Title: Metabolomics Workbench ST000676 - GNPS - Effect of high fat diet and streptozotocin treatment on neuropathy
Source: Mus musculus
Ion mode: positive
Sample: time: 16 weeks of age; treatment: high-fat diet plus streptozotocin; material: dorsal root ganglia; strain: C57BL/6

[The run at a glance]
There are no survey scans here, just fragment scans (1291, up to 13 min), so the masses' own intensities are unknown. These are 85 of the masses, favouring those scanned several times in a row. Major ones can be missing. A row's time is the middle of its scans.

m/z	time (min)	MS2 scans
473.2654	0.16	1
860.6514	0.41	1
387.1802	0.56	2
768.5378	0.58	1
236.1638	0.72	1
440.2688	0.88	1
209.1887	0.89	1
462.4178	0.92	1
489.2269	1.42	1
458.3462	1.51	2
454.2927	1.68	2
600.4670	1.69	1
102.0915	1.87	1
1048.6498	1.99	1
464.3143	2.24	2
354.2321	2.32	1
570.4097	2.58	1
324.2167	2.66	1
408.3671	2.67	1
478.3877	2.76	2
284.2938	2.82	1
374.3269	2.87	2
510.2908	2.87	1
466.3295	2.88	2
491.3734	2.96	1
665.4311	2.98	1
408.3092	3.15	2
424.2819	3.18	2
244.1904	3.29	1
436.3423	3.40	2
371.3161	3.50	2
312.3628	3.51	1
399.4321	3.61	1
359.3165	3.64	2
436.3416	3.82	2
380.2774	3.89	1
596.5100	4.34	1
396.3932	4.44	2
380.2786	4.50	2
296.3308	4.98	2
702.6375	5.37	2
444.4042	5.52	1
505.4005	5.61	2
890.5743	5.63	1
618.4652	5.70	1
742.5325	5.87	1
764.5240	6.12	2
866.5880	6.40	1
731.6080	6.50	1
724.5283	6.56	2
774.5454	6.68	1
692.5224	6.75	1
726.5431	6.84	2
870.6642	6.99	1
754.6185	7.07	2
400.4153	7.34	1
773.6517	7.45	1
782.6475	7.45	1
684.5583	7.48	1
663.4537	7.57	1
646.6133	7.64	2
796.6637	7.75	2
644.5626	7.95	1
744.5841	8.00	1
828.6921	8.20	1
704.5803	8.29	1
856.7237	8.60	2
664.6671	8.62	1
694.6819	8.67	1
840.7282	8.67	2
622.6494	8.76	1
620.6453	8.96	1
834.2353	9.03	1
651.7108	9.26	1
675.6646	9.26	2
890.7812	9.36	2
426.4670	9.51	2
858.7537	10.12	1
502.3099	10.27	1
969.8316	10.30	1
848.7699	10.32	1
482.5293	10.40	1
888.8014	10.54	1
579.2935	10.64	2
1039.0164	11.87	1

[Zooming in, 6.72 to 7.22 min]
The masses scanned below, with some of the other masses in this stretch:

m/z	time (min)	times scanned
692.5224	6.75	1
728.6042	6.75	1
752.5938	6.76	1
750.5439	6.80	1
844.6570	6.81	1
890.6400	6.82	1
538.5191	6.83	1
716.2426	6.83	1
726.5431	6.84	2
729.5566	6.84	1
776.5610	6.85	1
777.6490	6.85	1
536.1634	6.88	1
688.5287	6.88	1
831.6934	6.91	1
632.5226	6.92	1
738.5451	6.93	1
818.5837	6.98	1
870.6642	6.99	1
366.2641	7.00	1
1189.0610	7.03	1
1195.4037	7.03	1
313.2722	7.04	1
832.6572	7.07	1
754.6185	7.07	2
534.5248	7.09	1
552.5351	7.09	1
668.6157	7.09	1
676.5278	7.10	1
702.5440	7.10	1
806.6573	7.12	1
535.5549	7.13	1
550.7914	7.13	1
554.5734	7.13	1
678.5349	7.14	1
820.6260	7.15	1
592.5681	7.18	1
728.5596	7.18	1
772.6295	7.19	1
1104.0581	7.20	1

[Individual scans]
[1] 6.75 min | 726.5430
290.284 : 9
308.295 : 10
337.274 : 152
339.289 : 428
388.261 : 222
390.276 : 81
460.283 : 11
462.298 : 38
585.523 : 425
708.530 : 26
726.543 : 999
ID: Likely formula C41H76NO7P ([M+H]+, ion C41H77NO7P+). Estimated probability 0.99. Likely class: Glycerophospholipids.
Annotated peaks: 726.543 = precursor; 708.530 = C41H75NO6P+ loss of H2O; 585.523 = C39H69O3+; 462.298 = C23H45NO6P+; 390.276 = C20H41NO4P+; 339.289 = C21H39O3+; 337.274 = C21H37O3+

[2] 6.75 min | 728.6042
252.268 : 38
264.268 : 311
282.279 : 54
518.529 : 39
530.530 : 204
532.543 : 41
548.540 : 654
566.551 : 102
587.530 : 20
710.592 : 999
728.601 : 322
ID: hexosylceramide; HexCer 18:1;O2/18:0; C42H81NO8; [M+H]+.
Annotated peaks: 728.601 = precursor; 710.592 = C42H80NO7+ loss of H2O; 566.551 = C36H72NO3+; 548.540 = C36H70NO2+; 532.543 = C36H70NO+; 530.530 = C36H68NO+; 282.279 = C18H36NO+; 264.268 = C18H34N+

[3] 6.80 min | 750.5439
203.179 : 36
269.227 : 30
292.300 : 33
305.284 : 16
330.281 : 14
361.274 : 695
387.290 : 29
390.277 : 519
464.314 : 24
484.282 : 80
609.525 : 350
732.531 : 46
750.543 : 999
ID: Likely formula C43H76NO7P ([M+H]+, ion C43H77NO7P+). Estimated probability 0.99. Likely class: Glycerophospholipids.
Annotated peaks: 750.543 = precursor; 732.531 = C43H75NO6P+ loss of H2O; 609.525 = C41H69O3+; 484.282 = C25H43NO6P+; 387.290 = C25H39O3+; 361.274 = C23H37O3+; 292.300 = C20H38N+; 269.227 = C20H29+; 203.179 = C15H23+

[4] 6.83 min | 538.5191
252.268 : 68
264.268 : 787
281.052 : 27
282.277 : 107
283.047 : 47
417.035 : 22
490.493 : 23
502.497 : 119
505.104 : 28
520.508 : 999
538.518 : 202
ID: [M+H]+ of Cer 18:1;O2/16:0, C34H67NO3 (rule-based lipid annotation).
Annotated peaks: 538.518 = precursor; 520.508 = C34H66NO2+ loss of H2O; 502.497 = C34H64NO+ loss of 2 H2O; 282.277 = C18H36NO+; 264.268 = C18H34N+; 252.268 = C17H34N+

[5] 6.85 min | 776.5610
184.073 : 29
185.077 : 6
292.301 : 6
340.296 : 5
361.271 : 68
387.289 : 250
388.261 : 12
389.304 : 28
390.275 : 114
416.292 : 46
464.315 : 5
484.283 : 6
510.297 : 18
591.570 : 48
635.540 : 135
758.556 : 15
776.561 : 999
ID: Composition C45H79NO7P+; not identified further. Estimated probability 0.99. Likely class: Glycerophospholipids.
Annotated peaks: 776.561 = precursor; 635.540 = C43H71O3+; 591.570 = C39H75O3+; 510.297 = C27H45NO6P+; 390.275 = C20H41NO4P+; 389.304 = C25H41O3+; 387.289 = C25H39O3+; 361.271 = C23H37O3+; 184.073 = C5H15NO4P+

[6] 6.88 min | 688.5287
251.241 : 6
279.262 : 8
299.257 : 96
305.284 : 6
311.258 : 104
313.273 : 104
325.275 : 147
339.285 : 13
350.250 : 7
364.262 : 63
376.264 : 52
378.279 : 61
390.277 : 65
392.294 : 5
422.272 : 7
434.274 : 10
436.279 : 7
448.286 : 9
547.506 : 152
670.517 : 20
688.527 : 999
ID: Likely formula C38H74NO7P ([M+H]+, ion C38H75NO7P+). Estimated probability 1.00. Likely class: Glycerophospholipids.
Annotated peaks: 688.527 = precursor; 670.517 = C38H73NO6P+ loss of H2O; 547.506 = C36H67O3+; 436.279 = C21H43NO6P+; 390.277 = C20H41NO4P+; 376.264 = C26H34NO+; 325.275 = C20H37O3+; 313.273 = C19H37O3+; 311.258 = C19H35O3+; 299.257 = C18H35O3+

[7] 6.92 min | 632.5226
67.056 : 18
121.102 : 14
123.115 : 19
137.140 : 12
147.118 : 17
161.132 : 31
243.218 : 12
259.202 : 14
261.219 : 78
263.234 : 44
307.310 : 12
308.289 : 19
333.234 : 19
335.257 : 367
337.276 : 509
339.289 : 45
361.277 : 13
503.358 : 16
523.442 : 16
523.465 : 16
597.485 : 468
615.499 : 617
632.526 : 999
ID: Composition C39H70NO5+; not identified further. Estimated probability 1.00. Likely class: Glycerolipids.
Annotated peaks: 632.526 = precursor; 615.499 = C39H67O5+ loss of NH3; 597.485 = C39H65O4+ loss of H2O + NH3; 339.289 = C21H39O3+; 337.276 = C24H35N+•; 335.257 = C21H35O3+; 261.219 = C18H29O+; 161.132 = C12H17+

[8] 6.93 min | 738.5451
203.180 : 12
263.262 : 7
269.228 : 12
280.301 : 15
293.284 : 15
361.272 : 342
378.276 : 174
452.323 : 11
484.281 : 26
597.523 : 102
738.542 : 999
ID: Likely formula C42H76NO7P ([M+H]+, ion C42H77NO7P+). Estimated probability 0.99. Likely class: Glycerophospholipids.
Annotated peaks: 738.542 = precursor; 597.523 = C40H69O3+; 484.281 = C25H43NO6P+; 378.276 = C19H41NO4P+; 361.272 = C23H37O3+; 293.284 = C20H37O+; 280.301 = C19H38N+

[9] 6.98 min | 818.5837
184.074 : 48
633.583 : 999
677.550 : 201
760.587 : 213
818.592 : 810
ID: Likely formula C44H84NO10P ([M+H]+, ion C44H85NO10P+). Estimated probability 1.00. Likely class: Glycerophospholipids.
Annotated peaks: 818.592 = precursor; 760.587 = C42H83NO8P+ loss of C2H2O2; 633.583 = C41H77O4+; 184.074 = C5H15NO4P+

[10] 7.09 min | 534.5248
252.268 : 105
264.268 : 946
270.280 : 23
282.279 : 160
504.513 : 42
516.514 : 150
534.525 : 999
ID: Composition C35H68NO2+; not identified further. Estimated probability 1.00. Likely class: Sphingolipids.
Annotated peaks: 534.525 = precursor; 516.514 = C35H66NO+ loss of H2O; 504.513 = C34H66NO+ loss of CH2O; 282.279 = C18H36NO+; 264.268 = C18H34N+; 252.268 = C17H34N+

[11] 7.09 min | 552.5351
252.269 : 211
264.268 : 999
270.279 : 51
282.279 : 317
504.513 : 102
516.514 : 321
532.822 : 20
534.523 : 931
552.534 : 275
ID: Cer 18:1;O2/17:0, C35H69NO3, [M+H]+; ceramide by its class-specific fragments.
Annotated peaks: 552.534 = precursor; 534.523 = C35H68NO2+ loss of H2O; 516.514 = C35H66NO+ loss of 2 H2O; 504.513 = C34H66NO+ loss of CH4O2; 282.279 = C18H36NO+; 270.279 = C17H36NO+; 264.268 = C18H34N+; 252.269 = C17H34N+

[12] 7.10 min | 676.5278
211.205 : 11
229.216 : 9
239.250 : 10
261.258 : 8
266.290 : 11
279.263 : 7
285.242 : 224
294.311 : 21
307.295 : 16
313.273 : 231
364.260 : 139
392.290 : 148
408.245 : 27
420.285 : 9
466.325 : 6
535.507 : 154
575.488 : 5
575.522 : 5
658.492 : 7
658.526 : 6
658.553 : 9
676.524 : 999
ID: Likely formula C37H74NO7P ([M+H]+, ion C37H75NO7P+). Estimated probability 0.99. Likely class: Glycerophospholipids.
Annotated peaks: 676.524 = precursor; 535.507 = C35H67O3+; 392.290 = C20H43NO4P+; 364.260 = C18H39NO4P+; 313.273 = C19H37O3+; 285.242 = C17H33O3+; 229.216 = C14H29O2+; 211.205 = C14H27O+

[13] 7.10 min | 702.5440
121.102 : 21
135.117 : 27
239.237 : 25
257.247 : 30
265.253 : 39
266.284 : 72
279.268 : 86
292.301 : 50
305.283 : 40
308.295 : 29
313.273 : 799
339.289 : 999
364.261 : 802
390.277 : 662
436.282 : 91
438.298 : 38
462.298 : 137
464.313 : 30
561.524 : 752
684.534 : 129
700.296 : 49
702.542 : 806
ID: Likely formula C39H76NO7P ([M+H]+, ion C39H77NO7P+). Estimated probability 0.99. Likely class: Glycerophospholipids.
Annotated peaks: 702.542 = precursor; 684.534 = C39H75NO6P+ loss of H2O; 561.524 = C37H69O3+; 462.298 = C23H45NO6P+; 436.282 = C21H43NO6P+; 390.277 = C20H41NO4P+; 339.289 = C21H39O3+; 313.273 = C19H37O3+; 305.283 = C21H37O+; 292.301 = C20H38N+; 279.268 = C19H35O+; 266.284 = C18H36N+

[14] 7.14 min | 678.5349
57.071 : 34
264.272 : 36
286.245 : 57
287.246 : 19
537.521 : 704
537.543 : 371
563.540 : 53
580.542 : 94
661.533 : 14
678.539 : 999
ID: Best ion formula, uncertain: C37H75NO7P+. Estimated probability 0.88. Likely class: Glycerophospholipids. What was isolated is the M+2 isotope of that ion.

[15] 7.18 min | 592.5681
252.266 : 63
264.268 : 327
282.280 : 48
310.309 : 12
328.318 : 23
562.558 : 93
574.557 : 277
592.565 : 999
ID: Lipid: Cer 18:1;O2/20:1 (C38H73NO3, [M+H]+).
Annotated peaks: 592.565 = precursor; 574.557 = C38H72NO2+ loss of H2O; 562.558 = C37H72NO2+ loss of CH2O; 282.280 = C18H36NO+; 264.268 = C18H34N+

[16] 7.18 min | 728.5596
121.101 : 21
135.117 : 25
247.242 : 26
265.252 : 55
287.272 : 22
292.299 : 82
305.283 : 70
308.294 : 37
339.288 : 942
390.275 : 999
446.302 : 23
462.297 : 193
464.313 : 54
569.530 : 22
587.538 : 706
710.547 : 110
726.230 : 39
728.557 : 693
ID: Likely formula C41H78NO7P ([M+H]+, ion C41H79NO7P+). Estimated probability 0.97. Likely class: Glycerophospholipids.
Annotated peaks: 728.557 = precursor; 710.547 = C41H77NO6P+ loss of H2O; 587.538 = C39H71O3+; 464.313 = C23H47NO6P+; 462.297 = C23H45NO6P+; 390.275 = C20H41NO4P+; 339.288 = C21H39O3+; 305.283 = C21H37O+; 292.299 = C20H38N+; 265.252 = C18H33O+

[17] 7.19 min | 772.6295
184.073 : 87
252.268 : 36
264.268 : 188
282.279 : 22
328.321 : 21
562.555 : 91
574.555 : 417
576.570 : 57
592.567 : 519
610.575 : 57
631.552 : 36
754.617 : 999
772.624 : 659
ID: [M+H]+ of HexCer 38:1;O3, C44H85NO9. Estimated probability 0.98.
Annotated peaks: 772.624 = precursor; 754.617 = C44H84NO8+ loss of H2O; 610.575 = C38H76NO4+; 592.567 = C38H74NO3+; 576.570 = C38H74NO2+; 574.555 = C38H72NO2+; 562.555 = C37H72NO2+; 264.268 = C18H34N+

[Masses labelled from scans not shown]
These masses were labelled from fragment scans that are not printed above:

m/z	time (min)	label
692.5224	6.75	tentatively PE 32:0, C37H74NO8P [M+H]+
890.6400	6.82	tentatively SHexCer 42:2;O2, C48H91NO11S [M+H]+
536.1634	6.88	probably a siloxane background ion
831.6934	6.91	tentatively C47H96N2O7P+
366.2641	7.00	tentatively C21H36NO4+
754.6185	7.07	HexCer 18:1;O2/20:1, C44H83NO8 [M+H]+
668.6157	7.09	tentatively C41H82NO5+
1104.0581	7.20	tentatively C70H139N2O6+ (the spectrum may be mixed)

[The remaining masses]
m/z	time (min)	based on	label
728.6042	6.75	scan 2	HexCer 18:1;O2/18:0, C42H81NO8 [M+H]+
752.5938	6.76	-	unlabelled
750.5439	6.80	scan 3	probably C43H76NO7P [M+H]+
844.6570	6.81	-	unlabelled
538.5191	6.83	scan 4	Cer 18:1;O2/16:0, C34H67NO3 [M+H]+
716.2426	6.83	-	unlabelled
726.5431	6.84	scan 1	probably C41H76NO7P [M+H]+
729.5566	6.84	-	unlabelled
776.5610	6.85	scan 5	C45H79NO7P+
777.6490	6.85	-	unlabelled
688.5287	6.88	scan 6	probably C38H74NO7P [M+H]+
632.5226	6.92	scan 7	C39H70NO5+
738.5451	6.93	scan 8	probably C42H76NO7P [M+H]+
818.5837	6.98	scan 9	probably C44H84NO10P [M+H]+
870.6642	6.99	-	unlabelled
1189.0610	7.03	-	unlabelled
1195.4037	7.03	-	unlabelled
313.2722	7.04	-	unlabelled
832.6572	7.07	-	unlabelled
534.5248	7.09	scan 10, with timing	probably [M+H-H2O]+ of the molecule that gives 552.5351 (Cer 18:1;O2/17:0)
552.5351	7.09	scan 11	Cer 18:1;O2/17:0, C35H69NO3 [M+H]+
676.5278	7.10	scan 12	probably C37H74NO7P [M+H]+
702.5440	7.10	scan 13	probably C39H76NO7P [M+H]+
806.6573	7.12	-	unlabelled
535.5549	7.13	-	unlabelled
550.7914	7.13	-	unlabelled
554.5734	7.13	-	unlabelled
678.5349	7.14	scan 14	perhaps an isotope peak of C37H75NO7P+
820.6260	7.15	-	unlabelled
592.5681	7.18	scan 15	Cer 18:1;O2/20:1, C38H73NO3 [M+H]+
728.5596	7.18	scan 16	probably C41H78NO7P [M+H]+
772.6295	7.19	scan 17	HexCer 38:1;O3, C44H85NO9 [M+H]+

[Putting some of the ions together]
- At 7.09 min, 2 masses probably come from one molecule, Cer 18:1;O2/17:0 (C35H69NO3): 552.5351 [M+H]+ and 534.5248 [M+H-H2O]+.